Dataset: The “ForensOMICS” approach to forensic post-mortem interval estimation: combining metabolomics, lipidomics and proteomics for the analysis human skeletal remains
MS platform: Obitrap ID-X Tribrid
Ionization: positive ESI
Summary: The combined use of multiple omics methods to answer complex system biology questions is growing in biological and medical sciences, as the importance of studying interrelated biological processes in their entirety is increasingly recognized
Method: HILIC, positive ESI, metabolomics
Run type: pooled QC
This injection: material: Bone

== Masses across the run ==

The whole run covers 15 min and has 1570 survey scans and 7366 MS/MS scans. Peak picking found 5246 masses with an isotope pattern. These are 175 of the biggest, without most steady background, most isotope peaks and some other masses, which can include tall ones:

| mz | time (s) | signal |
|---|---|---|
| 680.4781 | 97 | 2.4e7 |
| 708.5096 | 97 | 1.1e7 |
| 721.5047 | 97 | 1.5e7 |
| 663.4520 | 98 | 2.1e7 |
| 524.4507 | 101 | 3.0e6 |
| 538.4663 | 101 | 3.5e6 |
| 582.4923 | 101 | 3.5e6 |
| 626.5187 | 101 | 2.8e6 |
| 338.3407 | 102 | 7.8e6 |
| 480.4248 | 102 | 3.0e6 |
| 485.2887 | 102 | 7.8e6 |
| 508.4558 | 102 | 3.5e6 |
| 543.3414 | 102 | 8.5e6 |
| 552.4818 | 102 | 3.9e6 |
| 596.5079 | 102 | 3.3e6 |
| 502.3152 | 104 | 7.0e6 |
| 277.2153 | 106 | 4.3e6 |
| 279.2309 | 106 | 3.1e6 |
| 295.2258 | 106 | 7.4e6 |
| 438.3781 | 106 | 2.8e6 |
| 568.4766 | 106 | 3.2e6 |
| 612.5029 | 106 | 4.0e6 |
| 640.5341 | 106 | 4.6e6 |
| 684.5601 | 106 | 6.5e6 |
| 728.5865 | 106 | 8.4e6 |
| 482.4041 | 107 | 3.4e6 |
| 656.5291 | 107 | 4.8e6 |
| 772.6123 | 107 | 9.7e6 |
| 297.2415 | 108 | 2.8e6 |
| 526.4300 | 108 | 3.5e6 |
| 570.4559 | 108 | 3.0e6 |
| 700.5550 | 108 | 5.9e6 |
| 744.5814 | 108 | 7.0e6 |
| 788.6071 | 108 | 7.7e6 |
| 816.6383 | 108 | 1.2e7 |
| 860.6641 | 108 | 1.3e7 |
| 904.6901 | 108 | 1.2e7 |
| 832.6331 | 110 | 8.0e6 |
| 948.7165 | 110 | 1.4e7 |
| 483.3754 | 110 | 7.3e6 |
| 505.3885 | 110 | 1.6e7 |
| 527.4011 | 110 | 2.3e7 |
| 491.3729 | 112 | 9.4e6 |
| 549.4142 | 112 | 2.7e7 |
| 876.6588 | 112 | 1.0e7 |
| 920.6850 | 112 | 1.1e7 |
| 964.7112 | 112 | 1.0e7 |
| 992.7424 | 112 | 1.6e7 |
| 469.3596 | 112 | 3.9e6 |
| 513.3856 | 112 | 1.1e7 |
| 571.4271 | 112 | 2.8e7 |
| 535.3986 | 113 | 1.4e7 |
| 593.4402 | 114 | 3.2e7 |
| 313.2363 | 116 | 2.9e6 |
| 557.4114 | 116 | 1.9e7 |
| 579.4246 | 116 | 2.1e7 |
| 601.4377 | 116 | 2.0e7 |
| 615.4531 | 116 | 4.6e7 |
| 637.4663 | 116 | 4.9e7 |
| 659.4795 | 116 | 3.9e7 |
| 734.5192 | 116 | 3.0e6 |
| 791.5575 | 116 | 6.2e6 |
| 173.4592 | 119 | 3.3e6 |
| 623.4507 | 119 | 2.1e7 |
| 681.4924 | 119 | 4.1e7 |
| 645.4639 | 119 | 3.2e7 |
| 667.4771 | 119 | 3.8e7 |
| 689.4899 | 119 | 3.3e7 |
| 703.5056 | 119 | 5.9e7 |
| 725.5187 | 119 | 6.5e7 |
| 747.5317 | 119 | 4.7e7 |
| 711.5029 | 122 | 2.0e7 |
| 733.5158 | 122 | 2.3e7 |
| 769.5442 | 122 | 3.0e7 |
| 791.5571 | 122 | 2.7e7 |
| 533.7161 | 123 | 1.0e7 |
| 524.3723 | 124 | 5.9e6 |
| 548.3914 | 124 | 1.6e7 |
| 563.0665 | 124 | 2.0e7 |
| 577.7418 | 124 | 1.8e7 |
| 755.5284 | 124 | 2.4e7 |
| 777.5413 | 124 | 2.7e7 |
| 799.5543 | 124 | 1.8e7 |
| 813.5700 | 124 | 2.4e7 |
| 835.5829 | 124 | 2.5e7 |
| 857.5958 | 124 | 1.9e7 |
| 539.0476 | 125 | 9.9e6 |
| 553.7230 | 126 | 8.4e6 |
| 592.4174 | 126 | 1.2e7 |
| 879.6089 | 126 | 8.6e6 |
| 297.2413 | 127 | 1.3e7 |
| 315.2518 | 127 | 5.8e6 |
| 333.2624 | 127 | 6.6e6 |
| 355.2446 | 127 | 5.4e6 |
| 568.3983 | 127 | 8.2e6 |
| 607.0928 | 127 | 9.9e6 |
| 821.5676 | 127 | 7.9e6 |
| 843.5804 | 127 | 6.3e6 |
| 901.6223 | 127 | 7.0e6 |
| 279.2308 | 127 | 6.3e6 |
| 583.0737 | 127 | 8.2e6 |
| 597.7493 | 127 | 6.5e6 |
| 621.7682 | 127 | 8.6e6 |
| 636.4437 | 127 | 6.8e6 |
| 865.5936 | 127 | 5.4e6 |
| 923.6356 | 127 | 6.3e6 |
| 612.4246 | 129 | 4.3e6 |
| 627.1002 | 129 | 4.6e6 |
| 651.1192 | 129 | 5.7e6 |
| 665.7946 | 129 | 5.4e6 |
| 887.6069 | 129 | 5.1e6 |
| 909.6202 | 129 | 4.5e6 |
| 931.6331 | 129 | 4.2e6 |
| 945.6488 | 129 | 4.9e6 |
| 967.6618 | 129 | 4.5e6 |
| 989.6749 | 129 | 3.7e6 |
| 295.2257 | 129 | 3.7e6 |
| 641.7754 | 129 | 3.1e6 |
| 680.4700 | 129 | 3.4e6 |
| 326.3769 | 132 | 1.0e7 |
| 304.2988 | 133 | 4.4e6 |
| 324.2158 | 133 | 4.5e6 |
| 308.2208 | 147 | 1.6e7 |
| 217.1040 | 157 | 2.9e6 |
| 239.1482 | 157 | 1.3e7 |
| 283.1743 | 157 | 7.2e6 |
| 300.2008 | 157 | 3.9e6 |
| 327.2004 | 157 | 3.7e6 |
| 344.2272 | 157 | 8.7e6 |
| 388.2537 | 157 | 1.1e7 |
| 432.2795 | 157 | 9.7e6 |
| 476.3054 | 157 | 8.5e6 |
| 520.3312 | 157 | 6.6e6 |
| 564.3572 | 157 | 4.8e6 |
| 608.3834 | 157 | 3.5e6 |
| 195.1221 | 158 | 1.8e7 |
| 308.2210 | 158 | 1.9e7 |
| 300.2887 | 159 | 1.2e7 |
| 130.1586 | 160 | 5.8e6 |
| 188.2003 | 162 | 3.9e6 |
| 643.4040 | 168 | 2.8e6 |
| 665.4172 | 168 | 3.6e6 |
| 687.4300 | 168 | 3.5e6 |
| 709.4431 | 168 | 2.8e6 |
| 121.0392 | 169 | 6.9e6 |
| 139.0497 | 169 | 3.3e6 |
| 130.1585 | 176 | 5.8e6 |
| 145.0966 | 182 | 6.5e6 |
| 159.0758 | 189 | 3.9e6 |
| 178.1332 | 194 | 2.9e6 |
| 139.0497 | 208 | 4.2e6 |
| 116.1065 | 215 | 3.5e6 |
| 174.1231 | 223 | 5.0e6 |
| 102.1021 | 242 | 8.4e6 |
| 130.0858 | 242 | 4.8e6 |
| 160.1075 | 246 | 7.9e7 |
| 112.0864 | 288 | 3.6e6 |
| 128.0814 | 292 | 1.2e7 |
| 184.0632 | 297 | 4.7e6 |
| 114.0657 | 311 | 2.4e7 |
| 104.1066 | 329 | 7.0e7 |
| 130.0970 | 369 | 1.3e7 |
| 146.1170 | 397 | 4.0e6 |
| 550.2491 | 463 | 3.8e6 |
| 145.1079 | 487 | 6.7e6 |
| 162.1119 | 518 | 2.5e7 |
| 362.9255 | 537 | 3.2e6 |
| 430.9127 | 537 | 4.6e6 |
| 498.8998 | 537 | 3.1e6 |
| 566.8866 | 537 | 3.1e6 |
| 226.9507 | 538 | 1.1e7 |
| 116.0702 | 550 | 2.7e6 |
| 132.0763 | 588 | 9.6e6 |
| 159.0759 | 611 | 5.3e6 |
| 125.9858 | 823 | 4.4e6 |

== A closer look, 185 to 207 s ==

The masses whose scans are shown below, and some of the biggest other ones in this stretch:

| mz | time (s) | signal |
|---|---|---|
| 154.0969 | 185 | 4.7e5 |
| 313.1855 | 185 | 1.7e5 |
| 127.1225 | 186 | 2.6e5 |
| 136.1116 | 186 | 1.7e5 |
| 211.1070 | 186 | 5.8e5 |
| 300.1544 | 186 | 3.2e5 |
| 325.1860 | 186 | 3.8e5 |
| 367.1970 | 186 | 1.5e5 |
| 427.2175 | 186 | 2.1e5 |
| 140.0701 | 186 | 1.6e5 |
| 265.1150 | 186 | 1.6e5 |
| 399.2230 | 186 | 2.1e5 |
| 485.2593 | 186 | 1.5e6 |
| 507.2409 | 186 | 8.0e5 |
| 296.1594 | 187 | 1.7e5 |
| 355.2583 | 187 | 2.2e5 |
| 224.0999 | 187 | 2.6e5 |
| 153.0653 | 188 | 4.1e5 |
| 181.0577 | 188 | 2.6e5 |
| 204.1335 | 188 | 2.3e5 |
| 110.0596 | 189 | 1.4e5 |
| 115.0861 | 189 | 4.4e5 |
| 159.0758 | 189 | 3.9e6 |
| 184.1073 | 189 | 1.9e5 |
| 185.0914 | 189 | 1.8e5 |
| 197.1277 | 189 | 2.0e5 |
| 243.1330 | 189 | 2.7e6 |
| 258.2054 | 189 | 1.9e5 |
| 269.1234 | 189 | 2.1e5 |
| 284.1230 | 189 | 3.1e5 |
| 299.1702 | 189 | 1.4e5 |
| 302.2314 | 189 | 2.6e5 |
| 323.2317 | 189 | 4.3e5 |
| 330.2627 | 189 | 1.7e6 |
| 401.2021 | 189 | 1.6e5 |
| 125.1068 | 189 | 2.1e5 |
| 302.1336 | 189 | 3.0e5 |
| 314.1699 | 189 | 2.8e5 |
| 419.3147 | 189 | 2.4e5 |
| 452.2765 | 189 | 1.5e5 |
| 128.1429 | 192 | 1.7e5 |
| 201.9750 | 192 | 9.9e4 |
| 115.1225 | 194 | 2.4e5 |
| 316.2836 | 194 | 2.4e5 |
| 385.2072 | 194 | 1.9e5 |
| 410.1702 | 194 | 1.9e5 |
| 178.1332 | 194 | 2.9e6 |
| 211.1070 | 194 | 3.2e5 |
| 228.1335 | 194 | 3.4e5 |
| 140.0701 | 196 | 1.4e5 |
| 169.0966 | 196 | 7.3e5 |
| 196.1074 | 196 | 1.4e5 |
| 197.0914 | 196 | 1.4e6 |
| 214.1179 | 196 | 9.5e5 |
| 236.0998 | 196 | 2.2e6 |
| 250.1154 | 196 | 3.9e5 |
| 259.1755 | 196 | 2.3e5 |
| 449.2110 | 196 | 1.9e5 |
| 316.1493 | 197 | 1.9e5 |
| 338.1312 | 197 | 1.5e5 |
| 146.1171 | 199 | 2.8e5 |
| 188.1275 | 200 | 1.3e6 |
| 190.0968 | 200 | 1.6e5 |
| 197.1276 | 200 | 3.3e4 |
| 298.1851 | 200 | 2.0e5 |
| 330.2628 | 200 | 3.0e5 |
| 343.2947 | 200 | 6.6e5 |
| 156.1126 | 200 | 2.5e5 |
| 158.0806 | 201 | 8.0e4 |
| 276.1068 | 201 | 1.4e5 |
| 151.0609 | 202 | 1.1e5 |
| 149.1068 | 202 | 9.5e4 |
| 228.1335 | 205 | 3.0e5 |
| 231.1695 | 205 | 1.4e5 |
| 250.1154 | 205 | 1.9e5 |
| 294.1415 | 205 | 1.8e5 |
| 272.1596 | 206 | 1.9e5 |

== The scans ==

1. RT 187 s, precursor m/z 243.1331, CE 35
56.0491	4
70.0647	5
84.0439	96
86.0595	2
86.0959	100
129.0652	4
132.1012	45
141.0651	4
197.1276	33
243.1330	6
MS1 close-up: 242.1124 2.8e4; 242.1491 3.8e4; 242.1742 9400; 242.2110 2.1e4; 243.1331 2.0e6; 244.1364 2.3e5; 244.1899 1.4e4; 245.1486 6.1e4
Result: Level 3: related to the [M+H]+ ion of Pyroglutamylvaline, CC(C)C(NC(=O)C1CCC(=O)N1)C(=O)O, with +CH2 (+14.0157 Da). Formula C11H18N2O4, [M+H]+. Reads as one more CH2 (methylated form or homolog). The formula is firmer than the structure.

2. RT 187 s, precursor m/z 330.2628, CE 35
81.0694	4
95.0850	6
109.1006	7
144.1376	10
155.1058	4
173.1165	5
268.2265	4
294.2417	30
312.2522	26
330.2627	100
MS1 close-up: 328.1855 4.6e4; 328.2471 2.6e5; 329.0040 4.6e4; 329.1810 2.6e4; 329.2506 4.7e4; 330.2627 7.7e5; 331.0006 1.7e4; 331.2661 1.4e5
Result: The ion is C18H36NO4+.

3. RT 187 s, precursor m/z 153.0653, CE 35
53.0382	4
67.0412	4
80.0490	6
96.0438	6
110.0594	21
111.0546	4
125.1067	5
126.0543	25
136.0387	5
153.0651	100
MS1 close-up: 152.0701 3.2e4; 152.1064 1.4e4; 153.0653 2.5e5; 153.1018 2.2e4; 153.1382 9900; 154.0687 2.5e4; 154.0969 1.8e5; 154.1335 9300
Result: C7H8N2O2, seen as [M+H]+; assigned to N1-Methyl-2-pyridone-5-carboxamide, Cn1cc(C(N)=O)ccc1=O. Likely class: Pyridines and derivatives.
Possible structures for C7H8N2O2 [M+H]+ (probability):
N1-Methyl-2-pyridone-5-carboxamide, Cn1cc(C(N)=O)ccc1=O (0.94)
not listed (0.06)

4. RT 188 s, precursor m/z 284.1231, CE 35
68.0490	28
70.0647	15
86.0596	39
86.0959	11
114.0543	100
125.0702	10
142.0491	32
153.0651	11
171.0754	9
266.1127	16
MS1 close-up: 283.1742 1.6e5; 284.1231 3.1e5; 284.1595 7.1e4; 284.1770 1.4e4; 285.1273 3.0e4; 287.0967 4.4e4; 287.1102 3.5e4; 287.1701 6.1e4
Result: The ion is C12H18N3O5+. Likely class: Carboxylic acids and derivatives.

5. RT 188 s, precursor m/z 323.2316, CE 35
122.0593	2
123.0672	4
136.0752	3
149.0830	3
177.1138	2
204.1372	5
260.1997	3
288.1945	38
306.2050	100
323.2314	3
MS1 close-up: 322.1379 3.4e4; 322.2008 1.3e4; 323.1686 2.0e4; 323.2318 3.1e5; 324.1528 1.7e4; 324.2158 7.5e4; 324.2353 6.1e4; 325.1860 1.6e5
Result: The ion is C18H31N2O3+.

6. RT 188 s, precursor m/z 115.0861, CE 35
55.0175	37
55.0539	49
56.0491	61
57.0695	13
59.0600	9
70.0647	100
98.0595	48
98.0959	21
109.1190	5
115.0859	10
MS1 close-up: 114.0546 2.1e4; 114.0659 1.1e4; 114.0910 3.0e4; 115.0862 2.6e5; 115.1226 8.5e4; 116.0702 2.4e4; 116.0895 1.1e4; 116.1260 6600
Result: C5H11N2O+; most likely C5H10N2O as [M+H]+. No structure assigned.
Possible structures for C5H10N2O [M+H]+ (probability):
6-aminopiperidin-2-one, NC1CCCC(=O)N1 (0.06)
5-(aminomethyl)pyrrolidin-2-one, NCC1CCC(=O)N1 (0.04)
5-aminopiperidin-2-one, NC1CCC(=O)NC1 (0.04)
not listed (0.86)

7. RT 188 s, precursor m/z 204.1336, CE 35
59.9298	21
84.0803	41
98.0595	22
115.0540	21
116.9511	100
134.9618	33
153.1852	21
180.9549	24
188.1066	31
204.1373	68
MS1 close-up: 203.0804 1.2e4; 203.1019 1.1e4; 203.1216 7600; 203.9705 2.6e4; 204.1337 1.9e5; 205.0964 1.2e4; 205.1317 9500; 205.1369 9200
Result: No formula scored well. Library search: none.

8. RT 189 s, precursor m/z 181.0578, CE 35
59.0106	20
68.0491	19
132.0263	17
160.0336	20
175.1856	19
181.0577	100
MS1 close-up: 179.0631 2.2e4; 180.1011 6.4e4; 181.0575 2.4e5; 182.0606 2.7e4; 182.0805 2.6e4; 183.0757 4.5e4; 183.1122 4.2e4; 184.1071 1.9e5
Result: Ion formula probably C6H10N2NaO3+. This scan alone may not settle the call.

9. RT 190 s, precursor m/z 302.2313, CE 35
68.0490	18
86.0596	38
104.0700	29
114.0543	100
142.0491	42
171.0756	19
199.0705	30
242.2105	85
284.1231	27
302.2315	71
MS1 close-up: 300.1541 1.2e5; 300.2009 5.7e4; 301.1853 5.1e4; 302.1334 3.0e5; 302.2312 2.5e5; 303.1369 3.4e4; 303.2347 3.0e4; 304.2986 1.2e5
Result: The ion is C16H32NO4+.

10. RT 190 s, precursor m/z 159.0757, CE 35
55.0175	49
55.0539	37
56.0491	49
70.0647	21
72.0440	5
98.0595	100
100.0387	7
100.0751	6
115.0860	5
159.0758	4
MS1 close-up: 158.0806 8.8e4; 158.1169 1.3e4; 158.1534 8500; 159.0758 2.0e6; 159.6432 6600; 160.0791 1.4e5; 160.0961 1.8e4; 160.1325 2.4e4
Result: The ion is C6H11N2O3+.
Possible structures for C6H10N2O3 [M+H]+ (probability):
(5-oxopyrrolidin-2-yl)methylcarbamic acid, O=C(O)NCC1CCC(=O)N1 (0.08)
3-(2-oxo-1,3-oxazolidin-5-yl)propanamide, NC(=O)CCC1CNC(=O)O1 (0.05)
(6-oxopiperidin-3-yl)carbamic acid, O=C(O)NC1CCC(=O)NC1 (0.03)
not listed (0.84)

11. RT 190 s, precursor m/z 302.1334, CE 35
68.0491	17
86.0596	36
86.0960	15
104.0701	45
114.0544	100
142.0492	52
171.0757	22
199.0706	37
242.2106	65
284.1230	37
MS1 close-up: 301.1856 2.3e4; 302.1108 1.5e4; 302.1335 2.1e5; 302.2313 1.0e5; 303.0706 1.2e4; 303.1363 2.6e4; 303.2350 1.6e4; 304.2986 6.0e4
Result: Neutral losses: H2O to 284.1230. C12H20N3O6+; most likely C12H19N3O6 as [M+H]+. No structure assigned. Likely class: Carboxylic acids and derivatives.

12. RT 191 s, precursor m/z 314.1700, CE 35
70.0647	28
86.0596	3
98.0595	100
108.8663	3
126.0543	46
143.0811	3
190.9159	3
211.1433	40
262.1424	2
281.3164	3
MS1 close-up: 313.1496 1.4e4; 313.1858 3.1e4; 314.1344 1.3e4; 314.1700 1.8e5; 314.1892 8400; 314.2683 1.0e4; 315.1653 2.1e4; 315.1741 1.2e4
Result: C14H24N3O5+; most likely C14H23N3O5 as [M+H]+. No structure assigned.
Possible structures for C14H23N3O5 [M+H]+ (probability):
CC(C)CC(NC(=O)C1CCCN1C=O)C(=O)NCC(=O)O (in silico) (0.08)
CCC(C)C(NC(=O)C1CCCN1C=O)C(=O)NCC(=O)O (in silico) (0.08)
not listed (0.84)

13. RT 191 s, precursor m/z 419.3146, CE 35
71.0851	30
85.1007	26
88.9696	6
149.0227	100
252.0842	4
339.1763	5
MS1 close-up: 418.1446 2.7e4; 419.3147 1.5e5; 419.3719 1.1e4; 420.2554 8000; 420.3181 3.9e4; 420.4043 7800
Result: C26H43O4+; most likely C26H42O4 as [M+H]+. No structure assigned. Likely class: Benzene and substituted derivatives.

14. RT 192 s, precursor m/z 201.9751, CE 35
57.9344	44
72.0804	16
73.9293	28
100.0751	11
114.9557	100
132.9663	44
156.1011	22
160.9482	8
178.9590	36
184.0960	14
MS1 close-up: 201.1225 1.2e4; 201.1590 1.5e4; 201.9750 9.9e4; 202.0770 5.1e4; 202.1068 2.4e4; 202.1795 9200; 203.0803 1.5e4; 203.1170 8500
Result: Reads as inorganic or metal-containing ion.

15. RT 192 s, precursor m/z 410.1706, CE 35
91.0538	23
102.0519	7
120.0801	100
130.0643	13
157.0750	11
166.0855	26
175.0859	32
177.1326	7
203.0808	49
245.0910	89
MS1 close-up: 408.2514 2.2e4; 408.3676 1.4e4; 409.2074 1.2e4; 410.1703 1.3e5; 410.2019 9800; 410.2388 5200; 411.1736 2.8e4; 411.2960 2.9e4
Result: C22H24N3O5+; most likely C22H23N3O5 as [M+H]+. No structure assigned. Likely class: Carboxylic acids and derivatives.
Possible structures for C22H23N3O5 [M+H]+ (probability):
O=C(CC1NC(=O)C(Cc2ccccc2)NC1=O)NC(Cc1ccccc1)C(=O)O (in silico) (0.17)
not listed (0.83)

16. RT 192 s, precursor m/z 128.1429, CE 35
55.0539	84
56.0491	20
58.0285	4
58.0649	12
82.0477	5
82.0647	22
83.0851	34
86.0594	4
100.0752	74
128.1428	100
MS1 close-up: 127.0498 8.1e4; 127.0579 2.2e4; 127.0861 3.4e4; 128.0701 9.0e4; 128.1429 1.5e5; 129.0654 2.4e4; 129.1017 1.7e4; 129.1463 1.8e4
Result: Neutral losses: C2H7N to 83.0851. C8H18N+; most likely C8H17N as [M+H]+. No structure assigned. Likely class: Organonitrogen compounds.

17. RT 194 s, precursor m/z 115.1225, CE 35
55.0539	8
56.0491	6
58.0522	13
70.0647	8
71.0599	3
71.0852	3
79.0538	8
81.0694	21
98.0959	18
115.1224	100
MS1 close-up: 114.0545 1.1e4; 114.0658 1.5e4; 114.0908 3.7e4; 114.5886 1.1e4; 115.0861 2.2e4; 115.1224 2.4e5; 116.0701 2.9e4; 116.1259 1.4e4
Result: Neutral losses: NH3 to 98.0959, C2H7N to 70.0647, C3H9N to 56.0491. C6H15N2+; most likely C6H14N2 as [M+H]+. No structure assigned. Likely class: Organonitrogen compounds.
Possible structures for C6H14N2 [M+H]+ (probability):
hexanimidamide, CCCCCC(=N)N (0.23)
4-methylpentanimidamide, CC(C)CCC(=N)N (0.05)
not listed (0.72)

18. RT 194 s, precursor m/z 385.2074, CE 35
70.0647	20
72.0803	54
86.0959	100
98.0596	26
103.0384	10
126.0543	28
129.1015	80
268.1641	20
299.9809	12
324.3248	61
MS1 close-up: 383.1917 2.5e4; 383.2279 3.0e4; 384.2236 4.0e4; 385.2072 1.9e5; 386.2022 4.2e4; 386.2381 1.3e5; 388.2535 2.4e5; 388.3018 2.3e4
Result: C17H29N4O6+; most likely C17H28N4O6 as [M+H]+. No structure assigned. This ion alone may not settle the call.

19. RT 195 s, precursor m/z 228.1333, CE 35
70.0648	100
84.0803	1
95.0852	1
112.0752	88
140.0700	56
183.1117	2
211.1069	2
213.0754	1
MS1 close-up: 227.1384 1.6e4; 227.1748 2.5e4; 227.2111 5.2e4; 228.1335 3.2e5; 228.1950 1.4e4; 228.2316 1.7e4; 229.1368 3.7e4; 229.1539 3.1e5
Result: C10H18N3O3+; most likely C10H17N3O3 as [M+H]+. No structure assigned. Likely class: Carboxylic acids and derivatives.
Possible structures for C10H17N3O3 [M+H]+ (probability):
CC(=O)N1CCCC1C(=O)NC(C)C(N)=O (in silico) (0.16)
not listed (0.84)

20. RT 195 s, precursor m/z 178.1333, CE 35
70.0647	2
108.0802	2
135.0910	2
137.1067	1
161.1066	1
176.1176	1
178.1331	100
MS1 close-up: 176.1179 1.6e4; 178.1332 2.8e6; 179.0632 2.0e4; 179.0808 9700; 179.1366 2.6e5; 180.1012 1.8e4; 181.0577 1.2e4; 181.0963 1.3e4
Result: The ion is C10H16N3+.

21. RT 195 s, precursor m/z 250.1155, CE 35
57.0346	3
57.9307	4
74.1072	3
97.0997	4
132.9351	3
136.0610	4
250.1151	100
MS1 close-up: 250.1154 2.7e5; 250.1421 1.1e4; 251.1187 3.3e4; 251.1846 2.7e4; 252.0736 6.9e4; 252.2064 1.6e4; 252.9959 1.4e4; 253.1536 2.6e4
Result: The ion is C10H17N3NaO3+. This ion alone may not settle the call.

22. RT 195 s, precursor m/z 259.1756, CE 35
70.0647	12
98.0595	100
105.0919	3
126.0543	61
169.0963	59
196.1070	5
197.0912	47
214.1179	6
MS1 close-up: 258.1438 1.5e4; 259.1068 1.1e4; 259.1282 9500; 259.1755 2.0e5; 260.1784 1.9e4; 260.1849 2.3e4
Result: Ion formula probably C11H23N4O3+. Likely class: Carboxylic acids and derivatives.

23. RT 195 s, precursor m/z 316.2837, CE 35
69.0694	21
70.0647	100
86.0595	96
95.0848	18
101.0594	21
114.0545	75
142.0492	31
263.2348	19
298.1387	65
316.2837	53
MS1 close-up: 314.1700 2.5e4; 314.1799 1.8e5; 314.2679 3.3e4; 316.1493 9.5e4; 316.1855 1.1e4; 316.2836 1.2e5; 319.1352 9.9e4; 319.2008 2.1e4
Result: The ion is C18H38NO3+.

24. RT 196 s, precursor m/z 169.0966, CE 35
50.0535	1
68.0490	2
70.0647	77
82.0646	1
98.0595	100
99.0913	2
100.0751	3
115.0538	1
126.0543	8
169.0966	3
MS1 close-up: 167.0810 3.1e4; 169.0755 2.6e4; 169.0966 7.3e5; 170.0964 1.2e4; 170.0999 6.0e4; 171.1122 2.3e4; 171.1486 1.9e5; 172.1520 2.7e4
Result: The ion is C8H13N2O2+.

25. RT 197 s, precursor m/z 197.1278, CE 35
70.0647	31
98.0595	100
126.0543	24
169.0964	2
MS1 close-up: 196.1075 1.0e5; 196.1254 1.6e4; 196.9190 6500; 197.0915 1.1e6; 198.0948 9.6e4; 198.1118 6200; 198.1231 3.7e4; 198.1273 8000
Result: The ion is C10H17N2O2+. Likely class: Carboxylic acids and derivatives.
Possible structures for C10H16N2O2 [M+H]+ (probability):
2-(pyrrolidine-1-carbonyl)pyrrolidine-1-carbaldehyde, O=CN1CCCC1C(=O)N1CCCC1 (0.14)
1-(2-oxo-2-pyrrolidin-1-ylethyl)pyrrolidin-2-one, O=C(CN1CCCC1=O)N1CCCC1 (0.03)
not listed (0.83)

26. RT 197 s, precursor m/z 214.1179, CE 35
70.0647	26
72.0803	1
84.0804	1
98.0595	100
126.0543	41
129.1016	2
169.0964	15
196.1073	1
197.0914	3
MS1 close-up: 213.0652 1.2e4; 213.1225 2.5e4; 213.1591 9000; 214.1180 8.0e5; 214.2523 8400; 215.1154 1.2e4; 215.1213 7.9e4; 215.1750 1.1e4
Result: C9H16N3O3+; most likely C9H15N3O3 as [M+H]+. No structure assigned. Likely class: Carboxylic acids and derivatives.
Possible structures for C9H15N3O3 [M+H]+ (probability):
CC(NC(=O)C1CCCN1C=O)C(N)=O (in silico) (0.13)
2-[[2-(2-oxopyrrolidin-1-yl)acetyl]amino]propanamide, CC(NC(=O)CN1CCCC1=O)C(N)=O (0.08)
not listed (0.79)

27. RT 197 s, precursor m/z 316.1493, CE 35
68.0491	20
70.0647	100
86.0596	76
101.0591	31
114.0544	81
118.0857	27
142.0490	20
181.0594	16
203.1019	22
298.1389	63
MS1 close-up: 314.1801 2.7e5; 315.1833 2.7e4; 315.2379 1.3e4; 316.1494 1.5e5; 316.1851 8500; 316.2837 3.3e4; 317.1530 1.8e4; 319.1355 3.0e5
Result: C13H22N3O6+; most likely C13H21N3O6 as [M+H]+. No structure assigned. Likely class: Carboxylic acids and derivatives.

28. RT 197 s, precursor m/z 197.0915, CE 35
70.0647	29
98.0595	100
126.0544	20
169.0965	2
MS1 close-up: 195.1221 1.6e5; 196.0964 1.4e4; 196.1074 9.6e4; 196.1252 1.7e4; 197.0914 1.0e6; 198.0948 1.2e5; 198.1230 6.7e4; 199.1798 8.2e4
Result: Appears at about the same time as scan 26, and the two masses fit one molecule, C9H15N3O3, as [M+H]+ there and [M+H-NH3]+ here. The ion is then C9H13N2O3+.
Possible structures for C9H14N2O4 [M+H-H2O]+ (probability):
2-[[2-(2-oxopyrrolidin-1-yl)acetyl]amino]propanoic acid, CC(NC(=O)CN1CCCC1=O)C(=O)O (0.23)
not listed (0.77)

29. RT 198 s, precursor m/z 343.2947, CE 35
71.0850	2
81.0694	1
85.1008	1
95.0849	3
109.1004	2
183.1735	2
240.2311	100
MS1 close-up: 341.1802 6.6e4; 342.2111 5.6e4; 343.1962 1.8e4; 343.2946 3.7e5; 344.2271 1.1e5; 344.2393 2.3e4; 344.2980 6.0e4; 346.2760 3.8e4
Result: C19H39N2O3, seen as [M]+. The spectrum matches Lauramidopropyl betaine, C(CC)CCCCCCCCC(=O)NCCC[N+](C)(C)CC(=O)O (MSI level 2). The spectrum does not place double bonds or branches. Class: Organic acids and derivatives / Carboxylic acids and derivatives.

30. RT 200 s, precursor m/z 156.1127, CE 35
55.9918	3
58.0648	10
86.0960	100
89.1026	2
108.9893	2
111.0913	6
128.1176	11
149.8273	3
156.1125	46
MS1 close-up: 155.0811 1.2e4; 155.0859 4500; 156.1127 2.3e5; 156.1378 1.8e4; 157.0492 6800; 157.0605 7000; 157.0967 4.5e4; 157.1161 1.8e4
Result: C7H14N3O+; most likely C7H13N3O as [M+H]+. No structure assigned.
Possible structures for C7H13N3O [M+H]+ (probability):
2-amino-4-butan-2-yl-1,4-dihydroimidazol-5-one, CCC(C)C1N=C(N)NC1=O (0.12)
not listed (0.88)

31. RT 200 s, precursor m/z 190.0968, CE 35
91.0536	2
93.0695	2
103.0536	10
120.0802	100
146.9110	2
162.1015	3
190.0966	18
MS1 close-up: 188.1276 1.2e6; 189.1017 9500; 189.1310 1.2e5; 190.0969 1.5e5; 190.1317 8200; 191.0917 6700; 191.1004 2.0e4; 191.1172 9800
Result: C10H12N3O+; most likely C10H11N3O as [M+H]+. No structure assigned.
Possible structures for C10H11N3O [M+H]+ (probability):
2-amino-4-benzyl-1,4-dihydroimidazol-5-one, NC1=NC(Cc2ccccc2)C(=O)N1 (0.13)
not listed (0.87)

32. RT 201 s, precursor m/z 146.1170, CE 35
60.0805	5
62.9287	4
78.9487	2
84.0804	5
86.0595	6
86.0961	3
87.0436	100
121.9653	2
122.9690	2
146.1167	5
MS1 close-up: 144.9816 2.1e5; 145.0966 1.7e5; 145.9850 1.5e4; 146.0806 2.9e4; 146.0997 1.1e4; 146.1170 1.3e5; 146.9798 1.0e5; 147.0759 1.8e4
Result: The ion is C7H16NO2+. Likely class: Carboxylic acids and derivatives.

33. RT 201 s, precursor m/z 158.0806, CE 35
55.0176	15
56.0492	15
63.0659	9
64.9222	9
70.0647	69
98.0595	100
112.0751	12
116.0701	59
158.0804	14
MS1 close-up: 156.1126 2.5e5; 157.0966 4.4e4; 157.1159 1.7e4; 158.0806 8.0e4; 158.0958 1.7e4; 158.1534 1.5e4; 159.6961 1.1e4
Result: The ion is C7H12NO3+.

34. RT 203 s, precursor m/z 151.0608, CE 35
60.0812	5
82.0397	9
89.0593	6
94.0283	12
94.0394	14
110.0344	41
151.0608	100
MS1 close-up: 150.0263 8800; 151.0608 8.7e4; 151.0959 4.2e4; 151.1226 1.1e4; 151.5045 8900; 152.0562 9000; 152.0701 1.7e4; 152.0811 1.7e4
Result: The ion is C6H7N4O+. Likely class: Imidazopyrimidines.

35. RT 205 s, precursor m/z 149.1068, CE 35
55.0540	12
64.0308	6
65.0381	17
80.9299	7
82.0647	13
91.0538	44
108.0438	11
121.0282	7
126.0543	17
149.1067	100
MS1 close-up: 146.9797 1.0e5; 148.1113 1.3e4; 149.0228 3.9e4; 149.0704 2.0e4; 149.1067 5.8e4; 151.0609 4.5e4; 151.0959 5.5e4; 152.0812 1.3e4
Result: The ion is C9H13N2+.
Possible structures for C9H12N2 [M+H]+ (probability):
benzyl(ethyl)diazene, CCN=NCc1ccccc1 (0.05)
7-Methyl-1,2,3,4-tetrahydro-1,8-naphthyridine, Cc1ccc2c(n1)NCCC2 (0.05)
not listed (0.90)

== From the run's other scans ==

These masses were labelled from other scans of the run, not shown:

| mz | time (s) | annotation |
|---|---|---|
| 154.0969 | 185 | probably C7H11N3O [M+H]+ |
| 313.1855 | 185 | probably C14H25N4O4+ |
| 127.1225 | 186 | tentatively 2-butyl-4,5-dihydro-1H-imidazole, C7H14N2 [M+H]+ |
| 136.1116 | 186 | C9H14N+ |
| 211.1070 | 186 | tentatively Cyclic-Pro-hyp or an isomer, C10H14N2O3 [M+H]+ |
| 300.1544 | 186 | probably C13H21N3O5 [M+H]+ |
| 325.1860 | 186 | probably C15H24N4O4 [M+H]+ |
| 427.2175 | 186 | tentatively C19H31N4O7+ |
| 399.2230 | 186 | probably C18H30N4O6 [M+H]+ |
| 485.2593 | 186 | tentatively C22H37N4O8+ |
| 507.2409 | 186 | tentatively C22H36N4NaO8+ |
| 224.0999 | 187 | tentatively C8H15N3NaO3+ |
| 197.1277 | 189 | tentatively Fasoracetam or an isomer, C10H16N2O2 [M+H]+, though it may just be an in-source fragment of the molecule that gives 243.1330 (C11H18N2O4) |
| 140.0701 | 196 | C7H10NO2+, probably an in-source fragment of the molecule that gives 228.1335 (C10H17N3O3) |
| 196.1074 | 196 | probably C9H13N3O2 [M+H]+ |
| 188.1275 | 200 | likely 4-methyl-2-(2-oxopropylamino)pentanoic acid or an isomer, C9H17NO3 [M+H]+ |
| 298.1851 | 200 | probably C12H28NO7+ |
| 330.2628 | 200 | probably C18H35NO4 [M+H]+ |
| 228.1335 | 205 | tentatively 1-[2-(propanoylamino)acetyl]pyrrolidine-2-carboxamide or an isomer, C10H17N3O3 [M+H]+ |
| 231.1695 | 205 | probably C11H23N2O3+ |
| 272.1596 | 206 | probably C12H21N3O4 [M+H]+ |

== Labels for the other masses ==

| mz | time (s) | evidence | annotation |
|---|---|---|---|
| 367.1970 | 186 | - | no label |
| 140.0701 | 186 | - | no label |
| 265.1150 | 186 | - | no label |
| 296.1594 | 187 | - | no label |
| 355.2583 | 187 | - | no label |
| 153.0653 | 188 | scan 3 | N1-Methyl-2-pyridone-5-carboxamide, C7H8N2O2 [M+H]+ |
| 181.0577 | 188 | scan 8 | tentatively C6H10N2NaO3+ |
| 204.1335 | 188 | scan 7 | no label |
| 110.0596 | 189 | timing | probably an in-source fragment of the molecule that gives 153.0653 (N1-Methyl-2-pyridone-5-carboxamide) |
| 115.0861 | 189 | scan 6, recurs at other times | probably C5H10N2O [M+H]+ (perhaps background, or a peak's tail) |
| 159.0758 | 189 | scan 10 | C6H11N2O3+ |
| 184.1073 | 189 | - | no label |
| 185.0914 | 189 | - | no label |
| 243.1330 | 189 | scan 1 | probably C11H18N2O4 [M+H]+ |
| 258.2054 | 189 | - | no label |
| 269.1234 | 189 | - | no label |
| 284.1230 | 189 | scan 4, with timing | probably [M+H-H2O]+ of the molecule that gives 302.1336 (C12H19N3O6) |
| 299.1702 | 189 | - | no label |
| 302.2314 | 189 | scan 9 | C16H32NO4+ |
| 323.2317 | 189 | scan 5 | C18H31N2O3+ |
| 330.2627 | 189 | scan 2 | C18H36NO4+ |
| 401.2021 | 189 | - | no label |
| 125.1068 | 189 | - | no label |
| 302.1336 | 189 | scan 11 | probably C12H19N3O6 [M+H]+ |
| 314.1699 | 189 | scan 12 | probably C14H23N3O5 [M+H]+ |
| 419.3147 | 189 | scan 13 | probably C26H42O4 [M+H]+ |
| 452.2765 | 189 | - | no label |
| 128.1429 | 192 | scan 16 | probably C8H17N [M+H]+ |
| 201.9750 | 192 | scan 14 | probably an inorganic or metal-containing ion |
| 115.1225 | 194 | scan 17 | probably C6H14N2 [M+H]+ |
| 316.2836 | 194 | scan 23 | C18H38NO3+ |
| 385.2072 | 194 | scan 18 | probably C17H28N4O6 [M+H]+ |
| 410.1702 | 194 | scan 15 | probably C22H23N3O5 [M+H]+ |
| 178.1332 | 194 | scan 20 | C10H16N3+ |
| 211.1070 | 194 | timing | probably [M+H-NH3]+ of the molecule that gives 228.1335 (C10H17N3O3) |
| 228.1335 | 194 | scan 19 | probably C10H17N3O3 [M+H]+ |
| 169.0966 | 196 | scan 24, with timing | C8H13N2O2+, probably an in-source fragment of the molecule that gives 214.1179 (C9H15N3O3) |
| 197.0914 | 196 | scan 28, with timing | probably [M+H-NH3]+ of the molecule that gives 214.1179 (C9H15N3O3) |
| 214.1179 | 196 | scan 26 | probably C9H15N3O3 [M+H]+ |
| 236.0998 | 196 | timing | probably [M+Na]+ of the molecule that gives 214.1179 (C9H15N3O3) |
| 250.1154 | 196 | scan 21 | probably C10H17N3NaO3+ |
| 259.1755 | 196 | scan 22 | tentatively C11H23N4O3+ |
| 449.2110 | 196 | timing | probably [2M+Na]+ of the molecule that gives 214.1179 (C9H15N3O3) |
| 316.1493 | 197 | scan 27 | probably C13H21N3O6 [M+H]+ |
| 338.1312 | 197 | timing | probably [M+Na]+ of the molecule that gives 316.1493 (C13H21N3O6) |
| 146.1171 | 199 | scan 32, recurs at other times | C7H16NO2+ (perhaps background, or a peak's tail) |
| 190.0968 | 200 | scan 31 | probably C10H11N3O [M+H]+ |
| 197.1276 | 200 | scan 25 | C10H17N2O2+ |
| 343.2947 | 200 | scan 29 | putatively Lauramidopropyl betaine or an isomer, C19H39N2O3 [M]+, usually a lab contaminant |
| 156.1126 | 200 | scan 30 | probably C7H13N3O [M+H]+ |
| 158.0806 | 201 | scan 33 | C7H12NO3+ |
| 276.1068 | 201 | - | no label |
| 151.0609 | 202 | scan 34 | C6H7N4O+ |
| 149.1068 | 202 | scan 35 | C9H13N2+ |
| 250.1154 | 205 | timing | probably [M+Na]+ of the molecule that gives 228.1335 (C10H17N3O3) |
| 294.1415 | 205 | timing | probably [M+Na]+ of the molecule that gives 272.1596 (C12H21N3O4) |

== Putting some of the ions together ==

- At 188 s, 2 masses probably come from one molecule, N1-Methyl-2-pyridone-5-carboxamide (C7H8N2O2): 153.0653 [M+H]+ and 110.0596 fragment.
- At 189 s, 2 masses probably come from one molecule, C12H19N3O6: 302.1336 [M+H]+ and 284.1230 [M+H-H2O]+.
- At 194 s, 3 masses probably come from one molecule, C10H17N3O3: 228.1335 [M+H]+, 211.1070 [M+H-NH3]+ and 140.0701 fragment.
- At 196 s, 5 masses probably come from one molecule, C9H15N3O3: 214.1179 [M+H]+, 236.0998 [M+Na]+, 449.2110 [2M+Na]+, 197.0914 [M+H-NH3]+ and 169.0966 fragment.
- At 197 s, 2 masses probably come from one molecule, C13H21N3O6: 316.1493 [M+H]+ and 338.1312 [M+Na]+.
- At 205 s, 2 masses probably come from one molecule, tentatively 1-[2-(propanoylamino)acetyl]pyrrolidine-2-carboxamide or an isomer (C10H17N3O3): 228.1335 [M+H]+ and 250.1154 [M+Na]+.
- At 206 s, 2 masses probably come from one molecule, C12H21N3O4: 272.1596 [M+H]+ and 294.1415 [M+Na]+.